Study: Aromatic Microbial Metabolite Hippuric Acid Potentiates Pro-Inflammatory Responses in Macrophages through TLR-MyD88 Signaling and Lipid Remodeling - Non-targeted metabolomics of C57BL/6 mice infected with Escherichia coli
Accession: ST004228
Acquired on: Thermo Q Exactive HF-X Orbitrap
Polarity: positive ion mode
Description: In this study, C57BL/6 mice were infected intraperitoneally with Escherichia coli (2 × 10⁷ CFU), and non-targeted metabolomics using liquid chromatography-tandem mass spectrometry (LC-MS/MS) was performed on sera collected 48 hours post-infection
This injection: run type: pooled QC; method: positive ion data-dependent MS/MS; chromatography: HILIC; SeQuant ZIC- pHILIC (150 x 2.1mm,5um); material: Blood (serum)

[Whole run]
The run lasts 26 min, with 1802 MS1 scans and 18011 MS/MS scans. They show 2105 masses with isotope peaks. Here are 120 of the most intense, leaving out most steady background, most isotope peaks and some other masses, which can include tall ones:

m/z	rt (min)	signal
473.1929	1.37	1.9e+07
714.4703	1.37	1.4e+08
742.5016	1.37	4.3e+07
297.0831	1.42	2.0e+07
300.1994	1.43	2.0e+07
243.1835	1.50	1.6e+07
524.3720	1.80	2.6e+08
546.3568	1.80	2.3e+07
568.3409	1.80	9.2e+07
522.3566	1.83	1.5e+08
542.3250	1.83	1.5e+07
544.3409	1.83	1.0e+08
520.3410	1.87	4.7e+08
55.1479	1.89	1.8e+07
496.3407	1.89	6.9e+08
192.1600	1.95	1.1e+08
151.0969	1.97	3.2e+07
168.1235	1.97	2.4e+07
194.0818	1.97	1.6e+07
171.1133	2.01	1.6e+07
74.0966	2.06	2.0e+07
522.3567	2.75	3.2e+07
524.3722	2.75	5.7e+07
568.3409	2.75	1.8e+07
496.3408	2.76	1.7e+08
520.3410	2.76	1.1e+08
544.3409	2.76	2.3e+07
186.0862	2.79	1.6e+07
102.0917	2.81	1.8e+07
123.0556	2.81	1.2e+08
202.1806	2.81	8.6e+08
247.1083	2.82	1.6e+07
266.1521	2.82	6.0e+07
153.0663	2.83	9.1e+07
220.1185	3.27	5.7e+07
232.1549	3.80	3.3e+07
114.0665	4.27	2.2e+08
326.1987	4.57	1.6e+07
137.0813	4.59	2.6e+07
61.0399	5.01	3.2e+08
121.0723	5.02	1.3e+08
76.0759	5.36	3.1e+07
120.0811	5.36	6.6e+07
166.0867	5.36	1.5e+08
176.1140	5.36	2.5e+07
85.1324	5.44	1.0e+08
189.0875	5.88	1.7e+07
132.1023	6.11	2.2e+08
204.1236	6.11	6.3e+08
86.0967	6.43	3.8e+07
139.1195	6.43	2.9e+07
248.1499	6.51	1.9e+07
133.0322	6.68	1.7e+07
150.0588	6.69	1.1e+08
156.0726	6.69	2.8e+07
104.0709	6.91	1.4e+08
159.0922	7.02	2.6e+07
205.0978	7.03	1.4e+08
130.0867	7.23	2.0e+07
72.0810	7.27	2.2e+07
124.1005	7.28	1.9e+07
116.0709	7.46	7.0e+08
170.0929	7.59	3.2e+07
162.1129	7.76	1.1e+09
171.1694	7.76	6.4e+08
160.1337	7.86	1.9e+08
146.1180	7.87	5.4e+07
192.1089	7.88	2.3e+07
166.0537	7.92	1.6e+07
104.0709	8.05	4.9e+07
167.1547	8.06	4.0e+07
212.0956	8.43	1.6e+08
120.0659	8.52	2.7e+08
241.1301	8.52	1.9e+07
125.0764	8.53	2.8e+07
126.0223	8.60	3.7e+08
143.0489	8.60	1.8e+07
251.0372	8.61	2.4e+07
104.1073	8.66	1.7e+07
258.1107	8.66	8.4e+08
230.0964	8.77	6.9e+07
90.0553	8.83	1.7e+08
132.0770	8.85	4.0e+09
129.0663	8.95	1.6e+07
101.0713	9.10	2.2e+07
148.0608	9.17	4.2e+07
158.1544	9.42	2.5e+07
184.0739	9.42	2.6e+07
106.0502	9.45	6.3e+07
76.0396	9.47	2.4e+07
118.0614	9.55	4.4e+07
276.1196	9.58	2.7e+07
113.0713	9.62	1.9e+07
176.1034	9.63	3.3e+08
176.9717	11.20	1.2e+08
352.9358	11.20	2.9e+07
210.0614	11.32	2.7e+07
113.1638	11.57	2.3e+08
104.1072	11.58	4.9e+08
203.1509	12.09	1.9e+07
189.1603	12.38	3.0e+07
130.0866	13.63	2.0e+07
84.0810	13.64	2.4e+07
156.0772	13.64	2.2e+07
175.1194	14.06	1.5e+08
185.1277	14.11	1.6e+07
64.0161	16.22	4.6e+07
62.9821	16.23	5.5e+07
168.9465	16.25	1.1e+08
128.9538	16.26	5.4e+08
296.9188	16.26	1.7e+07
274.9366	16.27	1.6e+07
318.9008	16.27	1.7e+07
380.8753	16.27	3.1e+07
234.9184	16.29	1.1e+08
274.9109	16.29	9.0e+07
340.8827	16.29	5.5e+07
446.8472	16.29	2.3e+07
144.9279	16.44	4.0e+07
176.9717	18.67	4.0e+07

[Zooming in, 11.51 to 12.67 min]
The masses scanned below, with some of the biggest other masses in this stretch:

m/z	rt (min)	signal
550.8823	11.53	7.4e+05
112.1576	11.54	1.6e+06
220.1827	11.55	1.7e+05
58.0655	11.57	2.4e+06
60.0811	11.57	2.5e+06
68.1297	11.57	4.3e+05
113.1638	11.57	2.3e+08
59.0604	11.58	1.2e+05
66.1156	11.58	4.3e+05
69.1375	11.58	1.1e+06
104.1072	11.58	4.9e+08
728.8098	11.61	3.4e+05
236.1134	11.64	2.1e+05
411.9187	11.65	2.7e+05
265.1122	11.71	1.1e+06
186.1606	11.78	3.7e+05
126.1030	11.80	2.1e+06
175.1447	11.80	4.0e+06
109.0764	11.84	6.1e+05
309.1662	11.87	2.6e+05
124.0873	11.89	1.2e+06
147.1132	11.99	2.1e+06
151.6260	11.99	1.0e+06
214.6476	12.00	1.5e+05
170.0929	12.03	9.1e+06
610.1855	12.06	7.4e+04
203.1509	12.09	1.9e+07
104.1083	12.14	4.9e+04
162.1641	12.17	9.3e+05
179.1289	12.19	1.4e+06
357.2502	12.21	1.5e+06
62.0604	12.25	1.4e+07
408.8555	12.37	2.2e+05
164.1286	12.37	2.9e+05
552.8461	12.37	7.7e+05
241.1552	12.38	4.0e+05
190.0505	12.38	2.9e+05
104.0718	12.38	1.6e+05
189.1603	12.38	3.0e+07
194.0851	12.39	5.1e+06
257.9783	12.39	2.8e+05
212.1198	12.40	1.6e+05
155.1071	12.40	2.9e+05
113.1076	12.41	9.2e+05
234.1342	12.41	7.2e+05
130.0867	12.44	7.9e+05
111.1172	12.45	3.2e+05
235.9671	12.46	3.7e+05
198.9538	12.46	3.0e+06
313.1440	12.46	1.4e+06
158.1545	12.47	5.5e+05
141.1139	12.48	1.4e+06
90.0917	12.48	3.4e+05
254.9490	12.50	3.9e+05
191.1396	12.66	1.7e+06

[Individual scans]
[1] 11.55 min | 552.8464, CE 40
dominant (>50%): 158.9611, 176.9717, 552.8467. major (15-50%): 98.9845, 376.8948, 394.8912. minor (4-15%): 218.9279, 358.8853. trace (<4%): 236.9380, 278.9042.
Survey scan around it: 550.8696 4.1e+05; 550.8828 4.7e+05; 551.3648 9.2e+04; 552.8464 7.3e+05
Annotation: Reads as inorganic or metal-containing ion. Confidence 0.80.

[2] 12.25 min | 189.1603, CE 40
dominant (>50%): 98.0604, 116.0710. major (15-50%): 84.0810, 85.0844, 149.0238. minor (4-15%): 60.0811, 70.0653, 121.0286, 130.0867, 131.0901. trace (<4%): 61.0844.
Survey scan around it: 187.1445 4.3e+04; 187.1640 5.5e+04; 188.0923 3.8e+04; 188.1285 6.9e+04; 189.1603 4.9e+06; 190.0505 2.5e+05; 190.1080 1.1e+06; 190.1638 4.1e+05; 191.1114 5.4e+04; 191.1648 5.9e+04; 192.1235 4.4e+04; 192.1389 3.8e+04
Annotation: Best ion formula, uncertain: C9H21N2O2+. Confidence 0.87.
Fragment ions: m/z 60.0811 C3H10N+ (C6H11NO2 lost) | m/z 70.0653 C4H8N+ (C5H13NO2 lost) | m/z 84.0810 C5H10N+ (C4H11NO2 lost) | m/z 98.0604 C5H8NO+ | m/z 116.0710 C5H10NO2+ (C4H11N lost) | m/z 130.0867 C6H12NO2+ (C3H9N lost)

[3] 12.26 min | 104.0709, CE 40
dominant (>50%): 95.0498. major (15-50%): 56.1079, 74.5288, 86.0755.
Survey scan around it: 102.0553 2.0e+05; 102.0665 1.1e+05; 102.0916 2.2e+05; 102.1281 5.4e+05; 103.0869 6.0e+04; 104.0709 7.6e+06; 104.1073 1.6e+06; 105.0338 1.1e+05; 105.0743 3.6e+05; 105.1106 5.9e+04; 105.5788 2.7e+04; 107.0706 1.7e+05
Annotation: The ion is C4H10NO2+. This scan alone may not settle the call. Much of the strong signal is not assigned to this ion.

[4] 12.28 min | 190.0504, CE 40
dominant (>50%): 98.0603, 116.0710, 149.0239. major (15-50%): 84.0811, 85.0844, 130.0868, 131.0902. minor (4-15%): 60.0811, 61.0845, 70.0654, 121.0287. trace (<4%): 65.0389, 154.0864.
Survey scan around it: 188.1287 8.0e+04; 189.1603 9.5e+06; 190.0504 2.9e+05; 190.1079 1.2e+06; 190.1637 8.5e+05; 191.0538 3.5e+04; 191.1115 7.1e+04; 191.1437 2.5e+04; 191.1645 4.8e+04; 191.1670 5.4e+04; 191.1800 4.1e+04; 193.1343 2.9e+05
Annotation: Best ion formula, uncertain: C10H8NO3+. The call may need more than this one scan. Much of the strong signal is not assigned to this ion. The spectrum may be mixed.

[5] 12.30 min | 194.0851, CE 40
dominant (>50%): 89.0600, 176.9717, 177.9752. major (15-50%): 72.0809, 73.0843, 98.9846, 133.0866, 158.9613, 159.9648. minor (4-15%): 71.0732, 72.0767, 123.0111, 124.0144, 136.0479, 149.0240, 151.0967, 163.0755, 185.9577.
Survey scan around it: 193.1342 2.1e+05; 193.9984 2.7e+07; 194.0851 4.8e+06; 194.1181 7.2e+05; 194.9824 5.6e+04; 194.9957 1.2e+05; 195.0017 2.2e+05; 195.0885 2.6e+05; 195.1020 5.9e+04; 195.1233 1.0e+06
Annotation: The ion is C7H16NO3S+. Another ion of the same compound would help confirm this. Much of the strong signal is not assigned to this ion. The spectrum may be mixed.

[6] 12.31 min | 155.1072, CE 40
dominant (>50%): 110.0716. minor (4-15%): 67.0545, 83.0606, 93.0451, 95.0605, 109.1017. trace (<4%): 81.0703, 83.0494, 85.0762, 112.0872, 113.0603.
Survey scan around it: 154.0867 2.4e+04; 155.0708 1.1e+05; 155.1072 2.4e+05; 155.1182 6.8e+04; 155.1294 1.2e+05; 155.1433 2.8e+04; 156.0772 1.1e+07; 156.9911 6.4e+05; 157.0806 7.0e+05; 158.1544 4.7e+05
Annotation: The ion is C9H15O2+. This scan alone may not settle the call. The spectrum may be mixed.

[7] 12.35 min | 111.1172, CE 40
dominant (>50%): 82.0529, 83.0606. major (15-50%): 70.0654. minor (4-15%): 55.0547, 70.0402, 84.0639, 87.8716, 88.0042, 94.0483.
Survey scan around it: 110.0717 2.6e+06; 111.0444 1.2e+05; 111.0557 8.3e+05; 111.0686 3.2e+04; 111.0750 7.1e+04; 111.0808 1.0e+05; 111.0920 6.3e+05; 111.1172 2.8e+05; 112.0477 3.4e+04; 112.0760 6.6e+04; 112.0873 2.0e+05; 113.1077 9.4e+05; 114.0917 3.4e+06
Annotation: Fragments with one fitting formula: 55.0547 C4H7+. The spectrum may be mixed.

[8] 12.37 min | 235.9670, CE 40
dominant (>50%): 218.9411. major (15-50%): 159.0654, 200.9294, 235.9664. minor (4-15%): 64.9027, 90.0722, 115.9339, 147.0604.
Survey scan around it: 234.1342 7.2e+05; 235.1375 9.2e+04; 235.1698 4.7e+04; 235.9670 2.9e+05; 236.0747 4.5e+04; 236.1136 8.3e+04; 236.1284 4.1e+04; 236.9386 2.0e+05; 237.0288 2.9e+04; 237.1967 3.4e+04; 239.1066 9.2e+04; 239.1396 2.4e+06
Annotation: Reads as inorganic or metal-containing ion. Confidence 0.80.

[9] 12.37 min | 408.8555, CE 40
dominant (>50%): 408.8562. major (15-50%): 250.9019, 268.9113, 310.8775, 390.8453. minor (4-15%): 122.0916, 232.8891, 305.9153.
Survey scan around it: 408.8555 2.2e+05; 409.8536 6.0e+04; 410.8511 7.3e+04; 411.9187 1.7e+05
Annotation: Reads as inorganic or metal-containing ion. Confidence 0.80.

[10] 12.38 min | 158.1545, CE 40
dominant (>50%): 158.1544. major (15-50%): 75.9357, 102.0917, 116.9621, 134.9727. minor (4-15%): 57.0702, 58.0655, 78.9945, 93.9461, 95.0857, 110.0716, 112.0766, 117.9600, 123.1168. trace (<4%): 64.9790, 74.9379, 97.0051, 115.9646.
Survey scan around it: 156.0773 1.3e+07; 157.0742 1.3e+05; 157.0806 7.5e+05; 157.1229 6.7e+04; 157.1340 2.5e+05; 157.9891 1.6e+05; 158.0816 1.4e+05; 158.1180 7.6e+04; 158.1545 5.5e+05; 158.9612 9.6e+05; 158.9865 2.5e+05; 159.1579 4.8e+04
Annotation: Best ion formula, uncertain: C9H20NO+.

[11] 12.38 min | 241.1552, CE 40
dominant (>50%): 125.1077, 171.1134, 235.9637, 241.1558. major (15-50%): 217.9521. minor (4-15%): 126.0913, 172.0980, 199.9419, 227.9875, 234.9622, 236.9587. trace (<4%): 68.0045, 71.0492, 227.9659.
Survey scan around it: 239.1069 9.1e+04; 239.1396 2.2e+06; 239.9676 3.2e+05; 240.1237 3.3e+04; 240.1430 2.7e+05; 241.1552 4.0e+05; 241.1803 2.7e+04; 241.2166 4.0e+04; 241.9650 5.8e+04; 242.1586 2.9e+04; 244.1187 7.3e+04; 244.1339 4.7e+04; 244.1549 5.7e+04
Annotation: Best ion formula, uncertain: C12H21N2O3+. Confidence 0.64.
Fragment ions: m/z 125.1077 C7H13N2+ (C5H8O3 lost) | m/z 126.0913 C7H12NO+ (C5H9NO2 lost) | m/z 171.1134 C8H15N2O2+ (C4H6O lost) | m/z 172.0980 C8H14NO3+ (C4H7N lost) | m/z 241.1558 C12H21N2O3+ precursor

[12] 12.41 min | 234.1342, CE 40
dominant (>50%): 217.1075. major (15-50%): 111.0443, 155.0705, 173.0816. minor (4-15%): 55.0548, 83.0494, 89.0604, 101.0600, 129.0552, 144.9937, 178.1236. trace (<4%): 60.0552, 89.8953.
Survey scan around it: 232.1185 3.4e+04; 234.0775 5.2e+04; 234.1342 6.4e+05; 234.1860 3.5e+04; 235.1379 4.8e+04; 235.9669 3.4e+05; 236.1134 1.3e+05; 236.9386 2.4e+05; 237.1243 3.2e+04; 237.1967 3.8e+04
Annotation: The ion is C10H20NO5+. Confidence 1.00.
Fragment ions: m/z 55.0548 C4H7+ (C6H13NO5 lost) | m/z 83.0494 C5H7O+ (C5H13NO4 lost) | m/z 89.0604 C4H9O2+ (C6H11NO3 lost) | m/z 101.0600 C5H9O2+ (C5H11NO3 lost) | m/z 111.0443 C6H7O2+ | m/z 129.0552 C6H9O3+ (C4H11NO2 lost) | m/z 155.0705 C8H11O3+ | m/z 173.0816 C8H13O4+ (C2H7NO lost) | m/z 217.1075 C10H17O5+ (NH3 lost)

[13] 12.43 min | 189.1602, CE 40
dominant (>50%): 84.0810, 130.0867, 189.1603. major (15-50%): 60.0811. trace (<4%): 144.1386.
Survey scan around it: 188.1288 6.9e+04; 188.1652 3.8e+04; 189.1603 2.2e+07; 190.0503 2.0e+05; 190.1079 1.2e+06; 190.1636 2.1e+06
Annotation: The ion is C9H21N2O2+. Confidence 1.00. Likely class: Carboxylic acids and derivatives.
Fragment ions: m/z 60.0811 C3H10N+ (C6H11NO2 lost) | m/z 84.0810 C5H10N+ (C4H11NO2 lost) | m/z 130.0867 C6H12NO2+ (C3H9N lost) | m/z 189.1603 C9H21N2O2+ precursor

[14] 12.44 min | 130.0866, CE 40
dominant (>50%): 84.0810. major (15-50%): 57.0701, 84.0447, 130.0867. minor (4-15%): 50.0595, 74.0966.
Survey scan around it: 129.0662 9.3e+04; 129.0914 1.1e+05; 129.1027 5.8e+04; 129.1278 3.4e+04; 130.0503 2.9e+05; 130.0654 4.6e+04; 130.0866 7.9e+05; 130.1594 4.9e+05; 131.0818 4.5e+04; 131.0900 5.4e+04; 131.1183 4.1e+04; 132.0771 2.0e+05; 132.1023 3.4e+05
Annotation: The ion is C6H12NO2+. Possibly formed in the source. Confidence 1.00.
Fragment ions: m/z 57.0701 C4H9+ (C2H3NO2 lost) | m/z 74.0966 C4H12N+ (C2O2 lost) | m/z 84.0447 C4H6NO+ (C2H6O lost) | m/z 84.0810 C5H10N+ (CH2O2 lost) | m/z 130.0867 C6H12NO2+ precursor

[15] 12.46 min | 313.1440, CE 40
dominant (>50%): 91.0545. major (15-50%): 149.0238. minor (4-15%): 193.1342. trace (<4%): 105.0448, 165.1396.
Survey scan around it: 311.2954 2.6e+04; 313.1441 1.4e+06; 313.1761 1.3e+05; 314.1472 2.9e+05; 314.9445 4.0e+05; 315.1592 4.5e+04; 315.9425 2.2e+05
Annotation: Likely Benzyl butyl phthalate, CCCCOC(=O)c1ccccc1C(=O)OCc1ccccc1 or a close isomer (C19H20O4, [M+H]+). Confidence 0.86. Likely class: Benzene and substituted derivatives.
Fragment ions: m/z 91.0545 C7H7+ | m/z 149.0238 C8H5O3+ (C11H16O lost)

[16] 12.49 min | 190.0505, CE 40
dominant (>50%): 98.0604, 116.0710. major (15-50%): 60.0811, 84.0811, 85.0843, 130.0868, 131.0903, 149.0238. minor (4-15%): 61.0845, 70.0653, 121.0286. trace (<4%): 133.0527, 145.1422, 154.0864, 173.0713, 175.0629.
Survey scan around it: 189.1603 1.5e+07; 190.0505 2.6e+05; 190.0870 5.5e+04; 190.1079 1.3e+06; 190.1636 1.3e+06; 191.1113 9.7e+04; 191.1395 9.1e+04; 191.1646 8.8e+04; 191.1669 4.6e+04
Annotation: Best ion formula, uncertain: C10H8NO3+. The call may need more than this one scan. Much of the strong signal is not assigned to this ion. The spectrum may be mixed.

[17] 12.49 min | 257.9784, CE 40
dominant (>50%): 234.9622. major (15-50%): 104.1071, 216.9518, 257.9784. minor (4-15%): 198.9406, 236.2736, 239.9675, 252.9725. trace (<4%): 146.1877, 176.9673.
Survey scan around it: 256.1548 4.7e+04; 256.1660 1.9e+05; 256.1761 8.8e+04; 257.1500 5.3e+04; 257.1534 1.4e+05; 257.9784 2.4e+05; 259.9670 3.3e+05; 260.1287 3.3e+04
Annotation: Reads as inorganic or metal-containing ion. Confidence 0.80.

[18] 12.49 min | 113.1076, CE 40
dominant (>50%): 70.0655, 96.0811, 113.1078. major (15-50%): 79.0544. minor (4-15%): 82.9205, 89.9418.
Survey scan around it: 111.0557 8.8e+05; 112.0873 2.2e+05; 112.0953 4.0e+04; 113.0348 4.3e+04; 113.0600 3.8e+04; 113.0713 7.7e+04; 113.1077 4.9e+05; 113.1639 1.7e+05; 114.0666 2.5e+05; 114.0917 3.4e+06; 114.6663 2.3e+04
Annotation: Ion C6H13N2+, likely [M+H]+ of C6H12N2; structure open. Confidence 0.86.
Fragment ions: m/z 70.0655 C4H8N+ (C2H5N lost) | m/z 96.0811 C6H10N+ (NH3 lost) | m/z 113.1078 C6H13N2+ precursor

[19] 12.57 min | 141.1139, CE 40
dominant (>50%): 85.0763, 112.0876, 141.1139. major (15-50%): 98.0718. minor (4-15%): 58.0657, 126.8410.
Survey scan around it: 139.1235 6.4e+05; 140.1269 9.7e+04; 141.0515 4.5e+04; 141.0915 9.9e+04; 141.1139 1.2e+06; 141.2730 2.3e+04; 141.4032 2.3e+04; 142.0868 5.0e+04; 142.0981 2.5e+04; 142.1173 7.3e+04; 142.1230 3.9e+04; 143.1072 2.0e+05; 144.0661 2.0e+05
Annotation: Likely Methenamine, C1N2CN3CN1CN(C2)C3 or a close isomer (C6H12N4, [M+H]+). Confidence 0.89. Likely class: Diazinanes.
Fragment ions: m/z 58.0657 C3H8N+ (C3H5N3 lost) | m/z 85.0763 C4H9N2+ (C2H4N2 lost) | m/z 98.0718 C4H8N3+ (C2H5N lost) | m/z 112.0876 C5H10N3+ (CH3N lost) | m/z 141.1139 C6H13N4+ precursor
Candidates for C6H12N4 [M+H]+, with the chance of each: Methenamine, C1N2CN3CN1CN(C2)C3 (45%) | not listed (55%)

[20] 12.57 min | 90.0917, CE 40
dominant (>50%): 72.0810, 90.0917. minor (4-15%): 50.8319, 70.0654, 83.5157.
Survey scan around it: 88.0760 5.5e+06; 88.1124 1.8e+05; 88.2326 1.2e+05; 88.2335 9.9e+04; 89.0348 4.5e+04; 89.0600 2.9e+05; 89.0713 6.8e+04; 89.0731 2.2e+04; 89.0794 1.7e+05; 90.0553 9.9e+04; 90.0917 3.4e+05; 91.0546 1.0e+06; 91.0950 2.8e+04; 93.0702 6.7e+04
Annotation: The ion is C4H12NO+. Confidence 1.00. Likely class: Organonitrogen compounds. Possibly formed in the source.
Fragment ions: m/z 72.0810 C4H10N+ (H2O lost) | m/z 90.0917 C4H12NO+ precursor

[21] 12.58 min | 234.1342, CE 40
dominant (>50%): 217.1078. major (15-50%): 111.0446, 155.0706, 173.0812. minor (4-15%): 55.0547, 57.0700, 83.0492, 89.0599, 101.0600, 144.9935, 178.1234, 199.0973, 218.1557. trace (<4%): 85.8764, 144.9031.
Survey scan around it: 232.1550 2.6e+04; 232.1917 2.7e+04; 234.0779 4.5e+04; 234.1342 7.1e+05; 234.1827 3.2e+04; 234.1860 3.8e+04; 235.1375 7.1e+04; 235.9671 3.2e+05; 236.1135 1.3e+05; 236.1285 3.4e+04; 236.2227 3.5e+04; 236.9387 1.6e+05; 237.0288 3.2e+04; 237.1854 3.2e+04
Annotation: The ion is C10H20NO5+. Confidence 1.00.
Fragment ions: m/z 55.0547 C4H7+ (C6H13NO5 lost) | m/z 57.0700 C4H9+ (C6H11NO5 lost) | m/z 83.0492 C5H7O+ (C5H13NO4 lost) | m/z 89.0599 C4H9O2+ (C6H11NO3 lost) | m/z 101.0600 C5H9O2+ (C5H11NO3 lost) | m/z 111.0446 C6H7O2+ | m/z 155.0706 C8H11O3+ | m/z 173.0812 C8H13O4+ (C2H7NO lost) | m/z 199.0973 C10H15O4+ (H2O + NH3 lost) | m/z 217.1078 C10H17O5+ (NH3 lost)

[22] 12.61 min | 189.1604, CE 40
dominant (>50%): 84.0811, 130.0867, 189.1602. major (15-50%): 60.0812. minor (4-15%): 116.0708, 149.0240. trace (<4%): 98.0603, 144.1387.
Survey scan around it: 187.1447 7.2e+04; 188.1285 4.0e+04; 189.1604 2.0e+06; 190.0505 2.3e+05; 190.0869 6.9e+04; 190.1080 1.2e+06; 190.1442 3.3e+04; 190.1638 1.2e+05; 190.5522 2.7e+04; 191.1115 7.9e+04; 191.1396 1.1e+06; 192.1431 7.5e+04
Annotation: The ion is C9H21N2O2+. Confidence 1.00. Likely class: Carboxylic acids and derivatives.
Fragment ions: m/z 60.0812 C3H10N+ (C6H11NO2 lost) | m/z 84.0811 C5H10N+ (C4H11NO2 lost) | m/z 116.0708 C5H10NO2+ (C4H11N lost) | m/z 130.0867 C6H12NO2+ (C3H9N lost) | m/z 189.1602 C9H21N2O2+ precursor

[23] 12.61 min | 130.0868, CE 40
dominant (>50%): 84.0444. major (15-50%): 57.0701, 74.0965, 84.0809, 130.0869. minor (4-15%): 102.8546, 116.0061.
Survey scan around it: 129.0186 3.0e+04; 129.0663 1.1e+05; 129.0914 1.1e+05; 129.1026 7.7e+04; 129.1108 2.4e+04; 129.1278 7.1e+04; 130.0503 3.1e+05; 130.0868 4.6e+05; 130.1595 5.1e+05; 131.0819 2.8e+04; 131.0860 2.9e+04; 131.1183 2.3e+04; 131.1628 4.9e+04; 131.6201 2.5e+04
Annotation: The ion is C6H12NO2+. Possibly formed in the source. Confidence 1.00.
Fragment ions: m/z 57.0701 C4H9+ (C2H3NO2 lost) | m/z 74.0965 C4H12N+ (C2O2 lost) | m/z 84.0444 C4H6NO+ (C2H6O lost) | m/z 84.0809 C5H10N+ (CH2O2 lost) | m/z 130.0869 C6H12NO2+ precursor

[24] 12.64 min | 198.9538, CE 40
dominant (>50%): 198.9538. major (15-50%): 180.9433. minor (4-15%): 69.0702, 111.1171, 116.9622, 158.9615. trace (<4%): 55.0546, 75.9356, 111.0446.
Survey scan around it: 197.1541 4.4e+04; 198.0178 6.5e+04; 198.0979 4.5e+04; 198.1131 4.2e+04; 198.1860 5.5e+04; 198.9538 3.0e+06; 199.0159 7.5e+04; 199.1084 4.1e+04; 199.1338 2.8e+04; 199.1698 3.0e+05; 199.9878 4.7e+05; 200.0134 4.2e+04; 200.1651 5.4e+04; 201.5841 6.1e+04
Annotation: [M+Na]+ of CH6O6P2, probably Medronic acid, O=P(O)(O)CP(=O)(O)O.

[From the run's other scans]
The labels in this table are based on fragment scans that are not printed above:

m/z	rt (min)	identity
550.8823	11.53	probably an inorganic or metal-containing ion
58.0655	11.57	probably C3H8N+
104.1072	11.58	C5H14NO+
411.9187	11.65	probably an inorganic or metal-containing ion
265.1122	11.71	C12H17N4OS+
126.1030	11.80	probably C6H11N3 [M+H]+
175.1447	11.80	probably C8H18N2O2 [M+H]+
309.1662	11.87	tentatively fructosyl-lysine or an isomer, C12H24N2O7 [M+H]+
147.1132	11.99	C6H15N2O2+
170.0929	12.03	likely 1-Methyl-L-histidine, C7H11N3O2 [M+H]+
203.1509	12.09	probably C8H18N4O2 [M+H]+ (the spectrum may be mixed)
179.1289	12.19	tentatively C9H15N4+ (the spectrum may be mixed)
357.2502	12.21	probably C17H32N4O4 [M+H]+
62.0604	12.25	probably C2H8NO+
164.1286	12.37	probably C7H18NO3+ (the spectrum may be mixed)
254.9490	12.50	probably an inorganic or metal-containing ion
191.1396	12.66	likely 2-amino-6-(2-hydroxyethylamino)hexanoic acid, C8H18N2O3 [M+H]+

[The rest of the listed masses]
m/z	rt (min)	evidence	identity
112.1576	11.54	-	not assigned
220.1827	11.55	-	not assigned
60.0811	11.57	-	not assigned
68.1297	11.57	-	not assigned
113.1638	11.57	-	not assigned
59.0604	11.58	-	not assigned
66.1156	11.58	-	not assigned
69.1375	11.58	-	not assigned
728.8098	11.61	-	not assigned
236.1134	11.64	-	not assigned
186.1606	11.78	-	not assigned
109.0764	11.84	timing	probably [M+H-NH3]+ of the molecule that gives 126.1030 (C6H11N3)
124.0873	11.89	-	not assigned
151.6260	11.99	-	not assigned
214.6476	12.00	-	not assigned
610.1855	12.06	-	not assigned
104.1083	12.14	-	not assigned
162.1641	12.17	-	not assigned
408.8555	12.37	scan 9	probably an inorganic or metal-containing ion
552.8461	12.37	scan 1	probably an inorganic or metal-containing ion
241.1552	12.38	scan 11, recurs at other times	tentatively C12H21N2O3+ (perhaps background, or a peak's tail)
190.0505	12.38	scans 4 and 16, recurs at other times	tentatively C10H8NO3+ (the spectrum may be mixed) (perhaps background, or a peak's tail)
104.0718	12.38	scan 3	probably C4H10NO2+ (the spectrum may be mixed)
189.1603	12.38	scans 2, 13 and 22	tentatively C9H21N2O2+
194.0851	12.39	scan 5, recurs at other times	probably C7H16NO3S+ (the spectrum may be mixed) (perhaps background, or a peak's tail)
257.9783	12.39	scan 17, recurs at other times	probably an inorganic or metal-containing ion (perhaps background, or a peak's tail)
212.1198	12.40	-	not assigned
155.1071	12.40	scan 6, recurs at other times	probably C9H15O2+ (the spectrum may be mixed) (perhaps background, or a peak's tail)
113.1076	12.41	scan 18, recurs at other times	probably C6H12N2 [M+H]+ (perhaps background, or a peak's tail)
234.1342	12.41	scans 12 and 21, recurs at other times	C10H20NO5+ (perhaps background, or a peak's tail)
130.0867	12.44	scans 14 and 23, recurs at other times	C6H12NO2+ (perhaps background, or a peak's tail)
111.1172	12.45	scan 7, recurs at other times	not assigned (perhaps background, or a peak's tail)
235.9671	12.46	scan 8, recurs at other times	probably an inorganic or metal-containing ion (perhaps background, or a peak's tail)
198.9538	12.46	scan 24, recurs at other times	likely Medronic acid, CH6O6P2 [M+Na]+ (perhaps background, or a peak's tail)
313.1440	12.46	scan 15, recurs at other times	likely Benzyl butyl phthalate or an isomer, C19H20O4 [M+H]+, usually a lab contaminant (perhaps background, or a peak's tail)
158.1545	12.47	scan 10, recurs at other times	tentatively C9H20NO+ (perhaps background, or a peak's tail)
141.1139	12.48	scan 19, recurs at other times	likely Methenamine or an isomer, C6H12N4 [M+H]+, usually a lab contaminant (perhaps background, or a peak's tail)
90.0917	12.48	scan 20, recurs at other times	C4H12NO+ (perhaps background, or a peak's tail)

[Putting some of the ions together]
- At 11.80 min, 2 masses probably come from one molecule, C6H11N3: 126.1030 [M+H]+ and 109.0764 [M+H-NH3]+.